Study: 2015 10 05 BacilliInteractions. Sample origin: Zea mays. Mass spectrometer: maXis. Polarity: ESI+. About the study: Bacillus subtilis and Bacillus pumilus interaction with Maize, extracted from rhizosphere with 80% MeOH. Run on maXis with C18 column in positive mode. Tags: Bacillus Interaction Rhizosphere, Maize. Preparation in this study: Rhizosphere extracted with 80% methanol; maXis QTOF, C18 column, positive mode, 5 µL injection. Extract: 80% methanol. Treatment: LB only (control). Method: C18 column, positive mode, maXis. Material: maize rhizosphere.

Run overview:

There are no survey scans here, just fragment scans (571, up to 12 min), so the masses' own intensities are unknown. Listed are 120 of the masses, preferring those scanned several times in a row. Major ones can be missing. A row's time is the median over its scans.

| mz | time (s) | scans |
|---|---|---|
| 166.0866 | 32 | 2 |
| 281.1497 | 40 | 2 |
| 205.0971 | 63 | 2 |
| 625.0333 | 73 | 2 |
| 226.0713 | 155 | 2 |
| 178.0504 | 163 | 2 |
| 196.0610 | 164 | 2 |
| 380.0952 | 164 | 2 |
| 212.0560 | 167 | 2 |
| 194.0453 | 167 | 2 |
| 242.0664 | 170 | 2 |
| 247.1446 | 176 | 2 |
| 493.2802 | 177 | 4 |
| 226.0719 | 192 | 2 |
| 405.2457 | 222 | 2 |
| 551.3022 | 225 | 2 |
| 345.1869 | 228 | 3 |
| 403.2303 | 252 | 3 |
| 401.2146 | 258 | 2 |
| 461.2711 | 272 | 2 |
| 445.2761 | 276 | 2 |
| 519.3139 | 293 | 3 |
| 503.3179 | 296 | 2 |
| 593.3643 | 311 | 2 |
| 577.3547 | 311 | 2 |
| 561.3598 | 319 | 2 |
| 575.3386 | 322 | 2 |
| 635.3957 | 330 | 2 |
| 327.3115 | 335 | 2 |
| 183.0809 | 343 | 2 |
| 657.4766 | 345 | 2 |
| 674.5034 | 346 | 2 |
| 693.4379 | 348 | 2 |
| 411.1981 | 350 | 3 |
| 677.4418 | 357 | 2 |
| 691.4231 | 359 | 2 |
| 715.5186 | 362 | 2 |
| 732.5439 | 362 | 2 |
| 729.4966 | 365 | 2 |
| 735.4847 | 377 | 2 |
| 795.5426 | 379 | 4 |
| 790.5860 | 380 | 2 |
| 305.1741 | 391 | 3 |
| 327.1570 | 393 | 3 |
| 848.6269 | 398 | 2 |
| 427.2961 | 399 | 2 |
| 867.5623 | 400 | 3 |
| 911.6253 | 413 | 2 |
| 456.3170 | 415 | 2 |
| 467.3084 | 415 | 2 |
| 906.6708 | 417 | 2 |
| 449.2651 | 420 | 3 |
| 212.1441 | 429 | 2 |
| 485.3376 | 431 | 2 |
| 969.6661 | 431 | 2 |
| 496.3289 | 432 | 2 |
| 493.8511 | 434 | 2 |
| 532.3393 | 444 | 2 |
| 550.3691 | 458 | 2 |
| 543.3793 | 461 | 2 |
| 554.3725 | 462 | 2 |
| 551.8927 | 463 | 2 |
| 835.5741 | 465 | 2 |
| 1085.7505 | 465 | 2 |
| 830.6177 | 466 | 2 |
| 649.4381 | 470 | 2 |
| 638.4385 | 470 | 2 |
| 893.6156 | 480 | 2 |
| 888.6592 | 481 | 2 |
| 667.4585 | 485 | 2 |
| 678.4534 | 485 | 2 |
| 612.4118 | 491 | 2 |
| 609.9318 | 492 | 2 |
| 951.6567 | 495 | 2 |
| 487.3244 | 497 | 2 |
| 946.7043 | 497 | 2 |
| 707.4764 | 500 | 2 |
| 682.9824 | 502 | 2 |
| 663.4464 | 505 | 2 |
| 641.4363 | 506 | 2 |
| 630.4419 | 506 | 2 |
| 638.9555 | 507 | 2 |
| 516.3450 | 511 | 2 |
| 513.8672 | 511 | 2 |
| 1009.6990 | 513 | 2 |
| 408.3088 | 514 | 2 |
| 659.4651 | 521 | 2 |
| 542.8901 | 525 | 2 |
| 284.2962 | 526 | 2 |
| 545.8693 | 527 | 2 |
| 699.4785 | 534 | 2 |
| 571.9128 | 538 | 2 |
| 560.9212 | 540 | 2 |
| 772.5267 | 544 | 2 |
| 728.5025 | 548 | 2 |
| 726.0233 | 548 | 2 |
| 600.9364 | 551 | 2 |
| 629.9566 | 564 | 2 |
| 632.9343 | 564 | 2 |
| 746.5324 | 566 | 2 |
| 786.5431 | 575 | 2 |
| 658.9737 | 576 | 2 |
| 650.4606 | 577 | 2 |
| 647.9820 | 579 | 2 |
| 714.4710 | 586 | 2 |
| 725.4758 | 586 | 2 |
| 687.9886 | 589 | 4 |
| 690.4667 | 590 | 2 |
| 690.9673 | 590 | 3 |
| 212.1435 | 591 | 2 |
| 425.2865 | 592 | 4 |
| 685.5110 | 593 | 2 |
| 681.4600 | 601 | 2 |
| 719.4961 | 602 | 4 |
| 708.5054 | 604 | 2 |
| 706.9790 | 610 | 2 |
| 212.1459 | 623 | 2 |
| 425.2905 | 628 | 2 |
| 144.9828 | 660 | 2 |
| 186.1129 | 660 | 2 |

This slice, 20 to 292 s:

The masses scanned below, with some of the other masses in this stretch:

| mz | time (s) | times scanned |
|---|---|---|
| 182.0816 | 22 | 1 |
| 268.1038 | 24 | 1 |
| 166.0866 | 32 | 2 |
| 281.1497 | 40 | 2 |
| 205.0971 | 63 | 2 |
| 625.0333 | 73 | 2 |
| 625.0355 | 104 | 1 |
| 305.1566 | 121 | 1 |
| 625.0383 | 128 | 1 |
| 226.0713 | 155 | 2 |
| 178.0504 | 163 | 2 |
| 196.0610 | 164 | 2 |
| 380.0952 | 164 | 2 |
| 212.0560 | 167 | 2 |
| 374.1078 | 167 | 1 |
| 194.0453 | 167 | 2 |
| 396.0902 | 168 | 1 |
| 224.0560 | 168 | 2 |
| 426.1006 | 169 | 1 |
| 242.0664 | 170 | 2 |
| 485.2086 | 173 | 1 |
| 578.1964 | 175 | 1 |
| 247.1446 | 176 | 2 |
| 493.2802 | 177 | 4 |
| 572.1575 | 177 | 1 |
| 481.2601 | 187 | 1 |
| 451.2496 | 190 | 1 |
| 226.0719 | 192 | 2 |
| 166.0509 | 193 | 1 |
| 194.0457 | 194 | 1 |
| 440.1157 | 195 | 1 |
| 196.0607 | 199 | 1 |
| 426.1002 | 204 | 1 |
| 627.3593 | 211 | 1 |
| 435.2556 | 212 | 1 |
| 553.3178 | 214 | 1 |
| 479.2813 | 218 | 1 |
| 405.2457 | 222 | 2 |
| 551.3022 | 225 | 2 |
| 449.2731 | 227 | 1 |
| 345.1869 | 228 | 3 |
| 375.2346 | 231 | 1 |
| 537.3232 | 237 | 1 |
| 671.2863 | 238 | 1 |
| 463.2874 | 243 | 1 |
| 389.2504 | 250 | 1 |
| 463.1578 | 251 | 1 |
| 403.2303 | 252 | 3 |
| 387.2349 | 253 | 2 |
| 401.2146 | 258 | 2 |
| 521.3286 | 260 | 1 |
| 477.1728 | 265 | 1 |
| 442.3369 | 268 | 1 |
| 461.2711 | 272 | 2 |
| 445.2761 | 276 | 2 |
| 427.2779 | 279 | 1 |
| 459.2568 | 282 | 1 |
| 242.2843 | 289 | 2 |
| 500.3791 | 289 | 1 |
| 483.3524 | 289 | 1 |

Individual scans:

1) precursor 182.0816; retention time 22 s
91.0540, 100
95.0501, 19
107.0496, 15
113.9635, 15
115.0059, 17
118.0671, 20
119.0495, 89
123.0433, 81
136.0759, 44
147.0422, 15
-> The ion is C9H12NO3+. Estimated probability 1.00. Class: Carboxylic acids and derivatives.
Peaks: 136.0759: C8H10NO+ loss of CH2O2; 123.0433: C7H7O2+ loss of C2H5NO; 119.0495: C8H7O+ loss of CH5NO2; 107.0496: C7H7O+ loss of C2H5NO2; 95.0501: C6H7O+ loss of C3H5NO2; 91.0540: C7H7+ loss of C2H5NO3
Candidates for C9H11NO3 [M+H]+, with the chance of each: Tyrosine, NC(Cc1ccc(O)cc1)C(=O)O (0.10); 3-Hydroxyphenylalanine, NC(Cc1cccc(O)c1)C(=O)O (0.04); o-Tyrosine, NC(Cc1ccccc1O)C(=O)O (0.03); not listed (0.83)

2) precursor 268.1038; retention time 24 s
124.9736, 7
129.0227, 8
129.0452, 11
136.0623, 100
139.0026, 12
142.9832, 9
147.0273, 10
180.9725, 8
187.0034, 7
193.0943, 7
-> Ion C10H14N5O4+, likely [M+H]+ of C10H13N5O4; structure open. Estimated probability 0.82.
Peaks: 136.0623: C5H6N5+; 129.0452: C8H5N2+

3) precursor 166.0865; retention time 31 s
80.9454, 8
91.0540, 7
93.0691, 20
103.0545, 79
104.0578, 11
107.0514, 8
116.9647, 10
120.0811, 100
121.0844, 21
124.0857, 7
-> Ion C9H12NO2+, likely [M+H]+ of C9H11NO2; structure open. Estimated probability 0.87.
Peaks: 120.0811: C8H10N+ loss of CH2O2; 103.0545: C8H7+ loss of CH5NO2; 93.0691: C7H9+ loss of C2H3NO2; 91.0540: C7H7+ loss of C2H5NO2
Candidates for C9H11NO2 [M+H]+, with the chance of each: Phenylalanine, NC(Cc1ccccc1)C(=O)O (0.12); not listed (0.88)

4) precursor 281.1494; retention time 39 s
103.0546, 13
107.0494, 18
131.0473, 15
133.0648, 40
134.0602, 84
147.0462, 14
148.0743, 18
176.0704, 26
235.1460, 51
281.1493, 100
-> Tentative composition C14H21N2O4+. Estimated probability 0.54.
Peaks: 281.1493: precursor; 235.1460: C13H19N2O2+ loss of CH2O2; 176.0704: C10H10NO2+; 134.0602: C8H8NO+; 133.0648: C9H9O+; 107.0494: C7H7O+; 103.0546: C8H7+

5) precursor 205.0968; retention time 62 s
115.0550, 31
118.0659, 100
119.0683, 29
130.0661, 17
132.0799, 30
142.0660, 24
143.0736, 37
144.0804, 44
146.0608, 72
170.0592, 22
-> C11H12N2O2, [M+H]+: Tryptophan or an isomer (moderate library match). NC(Cc1c[nH]c2ccccc12)C(=O)O.
Peaks: 170.0592: C11H8NO+ loss of H2O + NH3; 146.0608: C9H8NO+ loss of C2H5NO; 144.0804: C10H10N+ loss of CH3NO2; 142.0660: C10H8N+ loss of CH5NO2; 132.0799: C9H10N+ loss of C2H3NO2; 130.0661: C9H8N+ loss of C2H5NO2; 118.0659: C8H8N+ loss of C3H5NO2; 115.0550: C9H7+ loss of C2H6N2O2

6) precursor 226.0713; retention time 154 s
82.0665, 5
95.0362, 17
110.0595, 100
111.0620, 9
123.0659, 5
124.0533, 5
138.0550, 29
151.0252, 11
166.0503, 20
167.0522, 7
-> Ion C10H12NO5+, likely [M+H]+ of C10H11NO5; structure open. Estimated probability 0.82.
Peaks: 166.0503: C8H8NO3+ loss of C2H4O2; 138.0550: C7H8NO2+ loss of C3H4O3; 110.0595: C6H8NO+; 82.0665: C5H8N+

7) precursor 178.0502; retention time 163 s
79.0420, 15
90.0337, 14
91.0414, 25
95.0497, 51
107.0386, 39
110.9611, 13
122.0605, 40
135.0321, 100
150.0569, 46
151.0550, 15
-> Ion C9H8NO3+, likely [M+H]+ of C9H7NO3; structure open. Estimated probability 0.81.
Peaks: 122.0605: C7H8NO+ loss of C2O2; 95.0497: C6H7O+ loss of C3HNO2; 90.0337: C6H4N+ loss of C3H4O3
Candidates for C9H7NO3 [M+H]+, with the chance of each: 5-Methoxyisatin, COc1ccc2c(c1)C(=O)C(=O)N2 (0.21); not listed (0.79)

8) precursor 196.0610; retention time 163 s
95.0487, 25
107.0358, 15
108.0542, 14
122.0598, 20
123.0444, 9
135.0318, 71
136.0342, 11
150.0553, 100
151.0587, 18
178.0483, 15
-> Ion C9H10NO4+, likely [M+H]+ of C9H9NO4; structure open. Estimated probability 0.94.
Peaks: 150.0553: C8H8NO2+ loss of CH2O2; 123.0444: C7H7O2+ loss of C2H3NO2; 122.0598: C7H8NO+ loss of C2H2O3; 95.0487: C6H7O+
Candidates for C9H9NO4 [M+H]+, with the chance of each: 2-Hydroxy-7-methoxy-2H-1,4-benzoxazin-3(4H)-one, COc1ccc2c(c1)OC(O)C(=O)N2 (0.29); not listed (0.71)

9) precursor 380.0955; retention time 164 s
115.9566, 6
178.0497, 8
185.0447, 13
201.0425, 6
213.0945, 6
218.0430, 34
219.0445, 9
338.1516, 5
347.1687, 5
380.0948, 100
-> Tentatively HMBOA + O-Hex, COc1ccc2c(c1)OC(OC1OC(CO)C(O)C(O)C1O)C(=O)N2 or a related isomer (C15H19NO9, [M+Na]+). This ion alone may not settle the call. Estimated probability 0.57.
Peaks: 380.0948: precursor; 218.0430: C9H9NNaO4+; 185.0447: C8H9O5+; 178.0497: C9H8NO3+

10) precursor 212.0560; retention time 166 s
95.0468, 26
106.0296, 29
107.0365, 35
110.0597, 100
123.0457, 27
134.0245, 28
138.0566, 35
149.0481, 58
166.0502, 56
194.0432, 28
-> Tentatively DIMBOA, COc1ccc2c(c1)OC(O)C(=O)N2O (C9H9NO5, [M+H]+). Estimated probability 0.67.
Peaks: 166.0502: C8H8NO3+ loss of CH2O2; 134.0245: C7H4NO2+ loss of C2H6O3; 110.0597: C6H8NO+; 106.0296: C6H4NO+
Candidates for C9H9NO5 [M+H]+, with the chance of each: DIMBOA, COc1ccc2c(c1)OC(O)C(=O)N2O (0.67); N-hydroxy-N-(2-hydroxy-4-methoxyphenyl)-2-oxoacetamide, COc1ccc(N(O)C(=O)C=O)c(O)c1 (0.05); 4,5-dimethoxy-2-nitrobenzaldehyde, COc1cc(C=O)c([N+](=O)[O-])cc1OC (0.03); not listed (0.25)

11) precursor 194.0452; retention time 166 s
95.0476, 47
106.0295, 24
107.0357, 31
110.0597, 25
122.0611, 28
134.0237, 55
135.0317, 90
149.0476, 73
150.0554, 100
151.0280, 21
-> Comes out with scan 10, and together they fit one molecule, C9H9NO5, as [M+H]+ there and [M+H-H2O]+ here. The ion is then C9H8NO4+.
Peaks: 150.0554: C8H8NO2+ loss of CO2; 134.0237: C7H4NO2+ loss of C2H4O2; 122.0611: C7H8NO+ loss of C2O3; 110.0597: C6H8NO+ loss of C3O3; 106.0295: C6H4NO+ loss of C3H4O3

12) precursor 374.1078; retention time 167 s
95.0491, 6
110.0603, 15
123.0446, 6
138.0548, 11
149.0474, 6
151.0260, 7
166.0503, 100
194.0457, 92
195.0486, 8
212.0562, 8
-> Formula C15H19NO10, ion [M+H]+. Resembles DIMBOA + O-Hex (COc1ccc2c(c1)OC(OC1OC(CO)C(O)C(O)C1O)C(=O)N2O) but not peak for peak; possibly an isomer. Compound class: Organic oxygen compounds / Organooxygen compounds.
Peaks: 212.0562: C9H10NO5+; 194.0457: C9H8NO4+; 166.0503: C8H8NO3+; 138.0548: C7H8NO2+; 123.0446: C7H7O2+; 110.0603: C6H8NO+; 95.0491: C6H7O+

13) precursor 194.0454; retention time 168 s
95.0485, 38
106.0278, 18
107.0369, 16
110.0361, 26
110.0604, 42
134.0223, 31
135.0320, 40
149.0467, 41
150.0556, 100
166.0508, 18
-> Comes out with scan 10, and together they fit one molecule, C9H9NO5, as [M+H]+ there and [M+H-H2O]+ here. So this ion is probably C9H8NO4+.
Peaks: 166.0508: C8H8NO3+ loss of CO; 150.0556: C8H8NO2+ loss of CO2; 110.0604: C6H8NO+ loss of C3O3; 106.0278: C6H4NO+ loss of C3H4O3; 95.0485: C6H7O+ loss of C3HNO3

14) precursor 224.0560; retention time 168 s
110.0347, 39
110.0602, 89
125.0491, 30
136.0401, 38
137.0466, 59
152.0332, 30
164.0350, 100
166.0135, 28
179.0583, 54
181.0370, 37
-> The ion is C10H10NO5+. Estimated probability 0.99.
Peaks: 166.0135: C7H4NO4+ loss of C3H6O; 164.0350: C8H6NO3+ loss of C2H4O2; 152.0332: C7H6NO3+ loss of C3H4O2; 136.0401: C7H6NO2+ loss of C3H4O3; 110.0602: C6H8NO+

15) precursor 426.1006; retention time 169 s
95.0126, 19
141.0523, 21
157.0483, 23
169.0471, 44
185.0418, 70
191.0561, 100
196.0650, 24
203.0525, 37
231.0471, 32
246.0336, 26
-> Low-mass fragments fit 95.0126 C5H3O2+. Ranked ion formulas (unconfirmed): C14H24N3O8S2+, score 0.10. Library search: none.

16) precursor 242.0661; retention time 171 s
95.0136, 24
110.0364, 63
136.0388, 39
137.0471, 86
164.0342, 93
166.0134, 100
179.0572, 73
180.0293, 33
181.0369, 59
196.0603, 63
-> Ion C10H12NO6+, likely [M+H]+ of C10H11NO6; structure open. Estimated probability 0.98.
Peaks: 196.0603: C9H10NO4+ loss of CH2O2; 180.0293: C8H6NO4+ loss of C2H6O2; 166.0134: C7H4NO4+ loss of C3H8O2; 164.0342: C8H6NO3+ loss of C2H6O3; 136.0388: C7H6NO2+; 95.0136: C5H3O2+

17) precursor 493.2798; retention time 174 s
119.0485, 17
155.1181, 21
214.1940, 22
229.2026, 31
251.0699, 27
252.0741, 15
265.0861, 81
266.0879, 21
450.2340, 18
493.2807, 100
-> Ion C28H37N4O4+, likely [M+H]+ of C28H36N4O4; structure open. Estimated probability 0.88.
Peaks: 493.2807: precursor; 265.0861: C17H13O3+; 251.0699: C16H11O3+; 229.2026: C11H25N4O+; 155.1181: C8H15N2O+; 119.0485: C8H7O+
Candidates for C28H36N4O4 [M+H]+, with the chance of each: O=C1C2c3cc(ccc3OC2c2ccc(O)cc2)C2CC(O)=NCCCN1CCCCNCCCN2 (0.27); O=C1CC2NCCCNCCCCN(CCCN1)C(=O)C=Cc1ccc(O)c(c1)Oc1ccc2cc1 (0.15); O=C1CC2NCCCNCCCCN(CCCN1)C(=O)C1c3c(cccc32)OC1c1ccc(O)cc1 (0.14); not listed (0.44)

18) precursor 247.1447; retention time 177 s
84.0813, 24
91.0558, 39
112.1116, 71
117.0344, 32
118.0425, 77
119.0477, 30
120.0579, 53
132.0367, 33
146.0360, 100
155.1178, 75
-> Low-mass fragments fit 112.1116 C7H14N+, 84.0813 C5H10N+. Often a marker: 84.0813 (lysine or pipecolate immonium); isomers are possible. Ranked ion formulas (unconfirmed): C14H19N2O2+, score 0.45. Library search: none.

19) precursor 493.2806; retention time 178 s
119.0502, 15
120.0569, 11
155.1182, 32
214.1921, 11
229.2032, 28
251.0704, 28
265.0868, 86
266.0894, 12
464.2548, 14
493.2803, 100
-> Tentatively O=C1C2c3cc(ccc3OC2c2ccc(O)cc2)C2CC(O)=NCCCN1CCCCNCCCN2 or a related isomer (C28H36N4O4, [M+H]+). Estimated probability 0.51.
Peaks: 493.2803: precursor; 464.2548: C27H34N3O4+ loss of CH3N; 265.0868: C17H13O3+; 251.0704: C16H11O3+; 229.2032: C11H25N4O+; 214.1921: C11H24N3O+; 155.1182: C8H15N2O+; 119.0502: C8H7O+
Candidates for C28H36N4O4 [M+H]+, with the chance of each: O=C1C2c3cc(ccc3OC2c2ccc(O)cc2)C2CC(O)=NCCCN1CCCCNCCCN2 (0.35); O=C1CC2NCCCNCCCCN(CCCN1)C(=O)C=Cc1ccc(O)c(c1)Oc1ccc2cc1 (0.12); O=C1CC2NCCCNCCCCN(CCCN1)C(=O)C1c3c(cccc32)OC1c1ccc(O)cc1 (0.11); O=C1CC2NCCCCNCCCN(CCCN1)C(=O)C1c3cc2ccc3OC1c1ccc(O)cc1 (0.06); not listed (0.36)

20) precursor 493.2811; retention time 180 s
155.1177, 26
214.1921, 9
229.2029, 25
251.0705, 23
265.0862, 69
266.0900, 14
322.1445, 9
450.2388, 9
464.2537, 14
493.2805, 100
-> Tentatively O=C1C2c3cc(ccc3OC2c2ccc(O)cc2)C2CC(O)=NCCCN1CCCCNCCCN2 or a related isomer (C28H36N4O4, [M+H]+). Estimated probability 0.51.
Peaks: 493.2805: precursor; 464.2537: C27H34N3O4+ loss of CH3N; 450.2388: C26H32N3O4+ loss of C2H5N; 322.1445: C20H20NO3+; 265.0862: C17H13O3+; 251.0705: C16H11O3+; 229.2029: C11H25N4O+; 214.1921: C11H24N3O+; 155.1177: C8H15N2O+
Candidates for C28H36N4O4 [M+H]+, with the chance of each: O=C1C2c3cc(ccc3OC2c2ccc(O)cc2)C2CC(O)=NCCCN1CCCCNCCCN2 (0.35); O=C1CC2NCCCNCCCCN(CCCN1)C(=O)C=Cc1ccc(O)c(c1)Oc1ccc2cc1 (0.12); O=C1CC2NCCCNCCCCN(CCCN1)C(=O)C1c3c(cccc32)OC1c1ccc(O)cc1 (0.11); O=C1CC2NCCCCNCCCN(CCCN1)C(=O)C1c3cc2ccc3OC1c1ccc(O)cc1 (0.06); not listed (0.36)

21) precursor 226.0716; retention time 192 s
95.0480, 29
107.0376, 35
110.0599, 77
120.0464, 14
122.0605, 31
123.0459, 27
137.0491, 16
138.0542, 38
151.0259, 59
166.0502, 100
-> Ion C10H12NO5+, likely [M+H]+ of C10H11NO5; structure open. Estimated probability 0.91.
Peaks: 166.0502: C8H8NO3+ loss of C2H4O2; 138.0542: C7H8NO2+ loss of C3H4O3; 122.0605: C7H8NO+; 110.0599: C6H8NO+; 95.0480: C6H7O+

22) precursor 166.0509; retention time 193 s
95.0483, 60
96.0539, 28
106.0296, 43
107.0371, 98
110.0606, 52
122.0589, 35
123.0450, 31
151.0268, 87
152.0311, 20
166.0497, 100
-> Ion C8H8NO3+, likely [M+H]+ of C8H7NO3; structure open. Estimated probability 0.94. Class: Benzoxazoles.
Peaks: 166.0497: precursor; 123.0450: C7H7O2+ loss of HNCO; 122.0589: C7H8NO+ loss of CO2; 110.0606: C6H8NO+ loss of C2O2; 106.0296: C6H4NO+ loss of C2H4O2; 95.0483: C6H7O+ loss of C2HNO2
Candidates for C8H7NO3 [M+H]+, with the chance of each: Coixol, COc1ccc2nc(O)oc2c1 (0.21); 5-methoxy-3H-1,3-benzoxazol-2-one, COc1ccc2oc(=O)[nH]c2c1 (0.06); not listed (0.73)

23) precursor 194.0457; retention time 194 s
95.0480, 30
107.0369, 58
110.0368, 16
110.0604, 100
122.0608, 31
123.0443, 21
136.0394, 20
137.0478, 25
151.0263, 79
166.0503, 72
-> The ion is C9H8NO4+. Estimated probability 0.94.
Peaks: 166.0503: C8H8NO3+ loss of CO; 136.0394: C7H6NO2+ loss of C2H2O2; 123.0443: C7H7O2+ loss of C2HNO2; 122.0608: C7H8NO+ loss of C2O3; 110.0604: C6H8NO+ loss of C3O3; 95.0480: C6H7O+ loss of C3HNO3
Candidates, with the chance of each: DIMBOA, COc1ccc2c(c1)OC(O)C(=O)N2O as [M+H-H2O]+ (0.22); 4-methoxy-2-oxo-3H-1,3-benzoxazole-7-carbaldehyde, COc1ccc(C=O)c2oc(=O)[nH]c12 as [M+H]+ (0.04); 7-methoxy-4H-1,4-benzoxazine-2,3-dione, COc1ccc2[nH]c(=O)c(=O)oc2c1 as [M+H]+ (0.03); not listed (0.71)

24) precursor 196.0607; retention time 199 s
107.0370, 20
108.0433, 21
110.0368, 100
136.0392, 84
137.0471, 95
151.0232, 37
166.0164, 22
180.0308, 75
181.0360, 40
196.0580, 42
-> Ion C9H10NO4+, likely [M+H]+ of C9H9NO4; structure open. Estimated probability 0.79.
Peaks: 180.0308: C8H6NO4+ loss of CH4; 136.0392: C7H6NO2+ loss of C2H4O2; 108.0433: C6H6NO+ loss of C3H4O3
Candidates for C9H9NO4 [M+H]+, with the chance of each: 5,6-dimethoxy-3H-1,3-benzoxazol-2-one, COc1cc2[nH]c(=O)oc2cc1OC (0.13); 2-Hydroxy-6,7-dimethoxybenzoxazole, COc1ccc2[nH]c(=O)oc2c1OC (0.07); 4,5-dimethoxy-3H-1,3-benzoxazol-2-one, COc1ccc2oc(=O)[nH]c2c1OC (0.06); not listed (0.74)

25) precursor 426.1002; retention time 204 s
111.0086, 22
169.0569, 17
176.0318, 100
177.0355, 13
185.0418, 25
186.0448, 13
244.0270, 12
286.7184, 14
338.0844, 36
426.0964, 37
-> Low-mass fragments fit 111.0086 C5H3O3+. Formula: undetermined. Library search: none.

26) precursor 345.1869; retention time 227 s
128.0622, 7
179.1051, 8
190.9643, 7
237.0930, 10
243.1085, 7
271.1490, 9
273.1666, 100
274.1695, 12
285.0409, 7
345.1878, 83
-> Tentative composition C24H25O2+. This spectrum alone may not be enough to confirm it.

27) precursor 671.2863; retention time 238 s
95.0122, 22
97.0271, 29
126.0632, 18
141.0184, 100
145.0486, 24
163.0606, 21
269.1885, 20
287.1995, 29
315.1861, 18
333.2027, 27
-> Tentative composition C32H47O15+. A better scan would help confirm this. Estimated probability 0.73.
Peaks: 287.1995: C19H27O2+; 269.1885: C19H25O+; 163.0606: C6H11O5+; 145.0486: C6H9O4+; 141.0184: C6H5O4+; 95.0122: C5H3O2+

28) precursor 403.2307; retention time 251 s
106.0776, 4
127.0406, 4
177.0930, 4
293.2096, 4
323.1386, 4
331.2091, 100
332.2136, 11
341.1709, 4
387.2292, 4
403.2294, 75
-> Tentative composition C18H36NaO8+. A better scan would help confirm this. Estimated probability 0.89.
Peaks: 403.2294: precursor; 331.2091: C15H32NaO6+ loss of C3H4O2; 293.2096: C16H30NaO3+

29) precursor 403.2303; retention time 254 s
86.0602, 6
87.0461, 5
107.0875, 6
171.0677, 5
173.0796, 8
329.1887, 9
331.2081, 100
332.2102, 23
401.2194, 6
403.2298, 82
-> Tentative composition C18H36NaO8+. A better scan would help confirm this. Estimated probability 0.89.
Peaks: 403.2298: precursor; 331.2081: C15H32NaO6+ loss of C3H4O2; 173.0796: C6H14NaO4+

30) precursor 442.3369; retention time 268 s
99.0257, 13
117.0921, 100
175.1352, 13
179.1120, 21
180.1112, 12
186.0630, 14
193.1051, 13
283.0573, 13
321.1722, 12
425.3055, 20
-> Tentatively PPG (7), CC(O)COC(C)COC(C)COC(C)COC(C)COC(C)COC(C)CO (C21H44O8, [M+NH4]+). Much of the strong signal is not assigned to this ion.

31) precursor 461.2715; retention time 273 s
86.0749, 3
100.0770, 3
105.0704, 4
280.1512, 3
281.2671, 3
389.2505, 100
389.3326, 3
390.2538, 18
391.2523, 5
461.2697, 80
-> Ion C21H42NaO9+, likely [M+Na]+ of C21H42O9; structure open. A better scan would help confirm this. Estimated probability 0.73.
Peaks: 461.2697: precursor; 389.2505: C18H38NaO7+ loss of C3H4O2
Candidates for C21H42O9 [M+Na]+, with the chance of each: CC(O)COC(C)COC(C)COC(C)COC(C)COC(C)COCCC(=O)O (0.17); CC(O)COC(C)COC(C)COC(C)COC(C)COC(C)COC(C)C(=O)O (in silico) (0.08); not listed (0.75)

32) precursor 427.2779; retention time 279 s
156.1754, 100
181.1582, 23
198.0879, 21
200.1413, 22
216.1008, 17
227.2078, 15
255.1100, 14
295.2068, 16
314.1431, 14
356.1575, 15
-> Low-mass fragments fit 156.1754 C10H22N+. Formula: undetermined. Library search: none.

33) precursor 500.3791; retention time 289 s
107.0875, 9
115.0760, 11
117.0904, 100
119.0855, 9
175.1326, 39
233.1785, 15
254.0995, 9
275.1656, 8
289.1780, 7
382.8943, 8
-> Tentatively PPG (8), CC(O)COC(C)COC(C)COC(C)COC(C)COC(C)COC(C)COC(C)CO (C24H50O9, [M+NH4]+). Estimated probability 0.52.
Peaks: 275.1656: C17H23O3+; 175.1326: C9H19O3+; 119.0855: C9H11+; 117.0904: C6H13O2+; 115.0760: C6H11O2+
Candidates for C24H50O9 [M+NH4]+, with the chance of each: PPG (8), CC(O)COC(C)COC(C)COC(C)COC(C)COC(C)COC(C)COC(C)CO (0.52); not listed (0.48)

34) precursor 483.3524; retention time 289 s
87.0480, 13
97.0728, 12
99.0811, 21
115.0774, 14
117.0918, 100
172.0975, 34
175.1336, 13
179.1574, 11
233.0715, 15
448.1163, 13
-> Appears at about the same time as scan 33, and the two masses fit one molecule, C24H50O9, as [M+NH4]+ there and [M+H]+ here. Likely PPG (8), CC(O)COC(C)COC(C)COC(C)COC(C)COC(C)COC(C)COC(C)CO (C24H50O9, [M+H]+). Estimated probability 0.79.
Peaks: 175.1336: C9H19O3+; 117.0918: C6H13O2+; 99.0811: C6H11O+
Candidates for C24H50O9 [M+H]+, with the chance of each: PPG (8), CC(O)COC(C)COC(C)COC(C)COC(C)COC(C)COC(C)COC(C)CO (0.79); not listed (0.21)

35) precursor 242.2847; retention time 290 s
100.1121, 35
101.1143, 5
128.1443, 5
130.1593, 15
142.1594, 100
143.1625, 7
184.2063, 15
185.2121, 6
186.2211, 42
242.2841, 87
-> Tentatively Tetrabutylammonium, CCCC[N+](CCCC)(CCCC)CCCC (C16H36N, [M]+). Estimated probability 0.59. Class: Organonitrogen compounds.
Peaks: 242.2841: precursor; 186.2211: C12H28N+ loss of C4H8; 184.2063: C12H26N+ loss of C4H10; 142.1594: C9H20N+; 130.1593: C8H20N+; 128.1443: C8H18N+; 100.1121: C6H14N+
Candidates for C16H36N [M]+, with the chance of each: Tetrabutylammonium, CCCC[N+](CCCC)(CCCC)CCCC (0.59); not listed (0.41)

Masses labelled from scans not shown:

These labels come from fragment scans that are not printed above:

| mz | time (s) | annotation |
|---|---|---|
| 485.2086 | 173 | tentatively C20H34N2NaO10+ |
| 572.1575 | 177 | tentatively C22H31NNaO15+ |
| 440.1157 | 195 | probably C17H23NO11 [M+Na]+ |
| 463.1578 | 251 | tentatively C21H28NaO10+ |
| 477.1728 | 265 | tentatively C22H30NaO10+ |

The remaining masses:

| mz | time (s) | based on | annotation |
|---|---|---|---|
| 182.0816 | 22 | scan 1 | C9H12NO3+ |
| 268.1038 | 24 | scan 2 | probably C10H13N5O4 [M+H]+ |
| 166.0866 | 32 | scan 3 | probably C9H11NO2 [M+H]+ |
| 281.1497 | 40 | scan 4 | tentatively C14H21N2O4+ |
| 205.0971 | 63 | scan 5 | tentatively Tryptophan or an isomer, C11H12N2O2 [M+H]+ |
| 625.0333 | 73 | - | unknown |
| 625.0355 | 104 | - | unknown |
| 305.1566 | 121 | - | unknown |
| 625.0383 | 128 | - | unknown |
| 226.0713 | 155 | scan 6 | probably C10H11NO5 [M+H]+ |
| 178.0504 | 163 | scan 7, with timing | probably [M+H-H2O]+ of the molecule that gives 196.0610 (C9H9NO4) |
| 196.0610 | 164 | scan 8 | probably C9H9NO4 [M+H]+ |
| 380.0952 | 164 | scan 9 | tentatively HMBOA + O-Hex or an isomer, C15H19NO9 [M+Na]+ |
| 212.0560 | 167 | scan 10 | tentatively DIMBOA, C9H9NO5 [M+H]+ |
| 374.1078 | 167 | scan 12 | tentatively DIMBOA + O-Hex or an isomer, C15H19NO10 [M+H]+ |
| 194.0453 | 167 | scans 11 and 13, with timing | probably [M+H-H2O]+ of the molecule that gives 212.0560 (tentatively DIMBOA) |
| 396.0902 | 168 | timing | probably [M+Na]+ of the molecule that gives 374.1078 (tentatively DIMBOA + O-Hex or an isomer) |
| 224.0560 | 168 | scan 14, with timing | probably [M+H-H2O]+ of the molecule that gives 242.0664 (C10H11NO6) |
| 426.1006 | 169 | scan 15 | unknown |
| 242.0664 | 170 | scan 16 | probably C10H11NO6 [M+H]+ |
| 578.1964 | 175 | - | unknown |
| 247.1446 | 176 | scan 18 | unknown |
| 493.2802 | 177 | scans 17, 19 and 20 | tentatively O=C1C2c3cc(ccc3OC2c2ccc(O)cc2)C2CC(O)=NCCCN1CCCCNCCCN2 or an isomer, C28H36N4O4 [M+H]+ |
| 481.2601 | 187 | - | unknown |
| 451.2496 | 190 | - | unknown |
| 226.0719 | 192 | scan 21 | probably C10H11NO5 [M+H]+ |
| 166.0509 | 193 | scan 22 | probably C8H7NO3 [M+H]+ |
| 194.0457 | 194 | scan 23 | C9H8NO4+ |
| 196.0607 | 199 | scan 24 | probably C9H9NO4 [M+H]+ |
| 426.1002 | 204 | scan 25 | unknown |
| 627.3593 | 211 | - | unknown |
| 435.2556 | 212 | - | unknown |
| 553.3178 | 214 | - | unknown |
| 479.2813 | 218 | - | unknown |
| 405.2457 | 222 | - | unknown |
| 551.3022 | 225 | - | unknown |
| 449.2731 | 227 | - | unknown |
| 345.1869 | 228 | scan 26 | tentatively C24H25O2+ |
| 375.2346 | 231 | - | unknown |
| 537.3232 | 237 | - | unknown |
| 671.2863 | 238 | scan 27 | tentatively C32H47O15+ |
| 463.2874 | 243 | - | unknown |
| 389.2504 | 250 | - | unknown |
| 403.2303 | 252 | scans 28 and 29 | tentatively C18H36NaO8+ |
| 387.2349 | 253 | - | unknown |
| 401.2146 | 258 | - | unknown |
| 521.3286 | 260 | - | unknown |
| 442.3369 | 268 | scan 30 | tentatively PPG (7), C21H44O8 [M+NH4]+ (the spectrum may be mixed), usually a lab contaminant |
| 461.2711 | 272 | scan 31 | probably C21H42O9 [M+Na]+ |
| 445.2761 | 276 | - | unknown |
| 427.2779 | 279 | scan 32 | unknown |
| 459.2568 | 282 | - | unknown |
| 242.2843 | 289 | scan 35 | tentatively Tetrabutylammonium, C16H36N [M]+, usually a lab contaminant |
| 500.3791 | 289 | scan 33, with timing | probably [M+NH4]+ of the molecule that gives 483.3524 (likely PPG (8)), usually a lab contaminant |
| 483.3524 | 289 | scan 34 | likely PPG (8), C24H50O9 [M+H]+, usually a lab contaminant |

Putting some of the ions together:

- At 164 s, 2 masses probably come from one molecule, C9H9NO4: 196.0610 [M+H]+ and 178.0504 [M+H-H2O]+.
- At 167 s, 2 masses probably come from one molecule, tentatively DIMBOA (C9H9NO5): 212.0560 [M+H]+ and 194.0453 [M+H-H2O]+.
- At 167 s, 2 masses probably come from one molecule, tentatively DIMBOA + O-Hex or an isomer (C15H19NO10): 374.1078 [M+H]+ and 396.0902 [M+Na]+.
- At 170 s, 2 masses probably come from one molecule, C10H11NO6: 242.0664 [M+H]+ and 224.0560 [M+H-H2O]+.
- At 289 s, 2 masses probably come from one molecule, likely PPG (8) (C24H50O9), usually a lab contaminant: 483.3524 [M+H]+ and 500.3791 [M+NH4]+.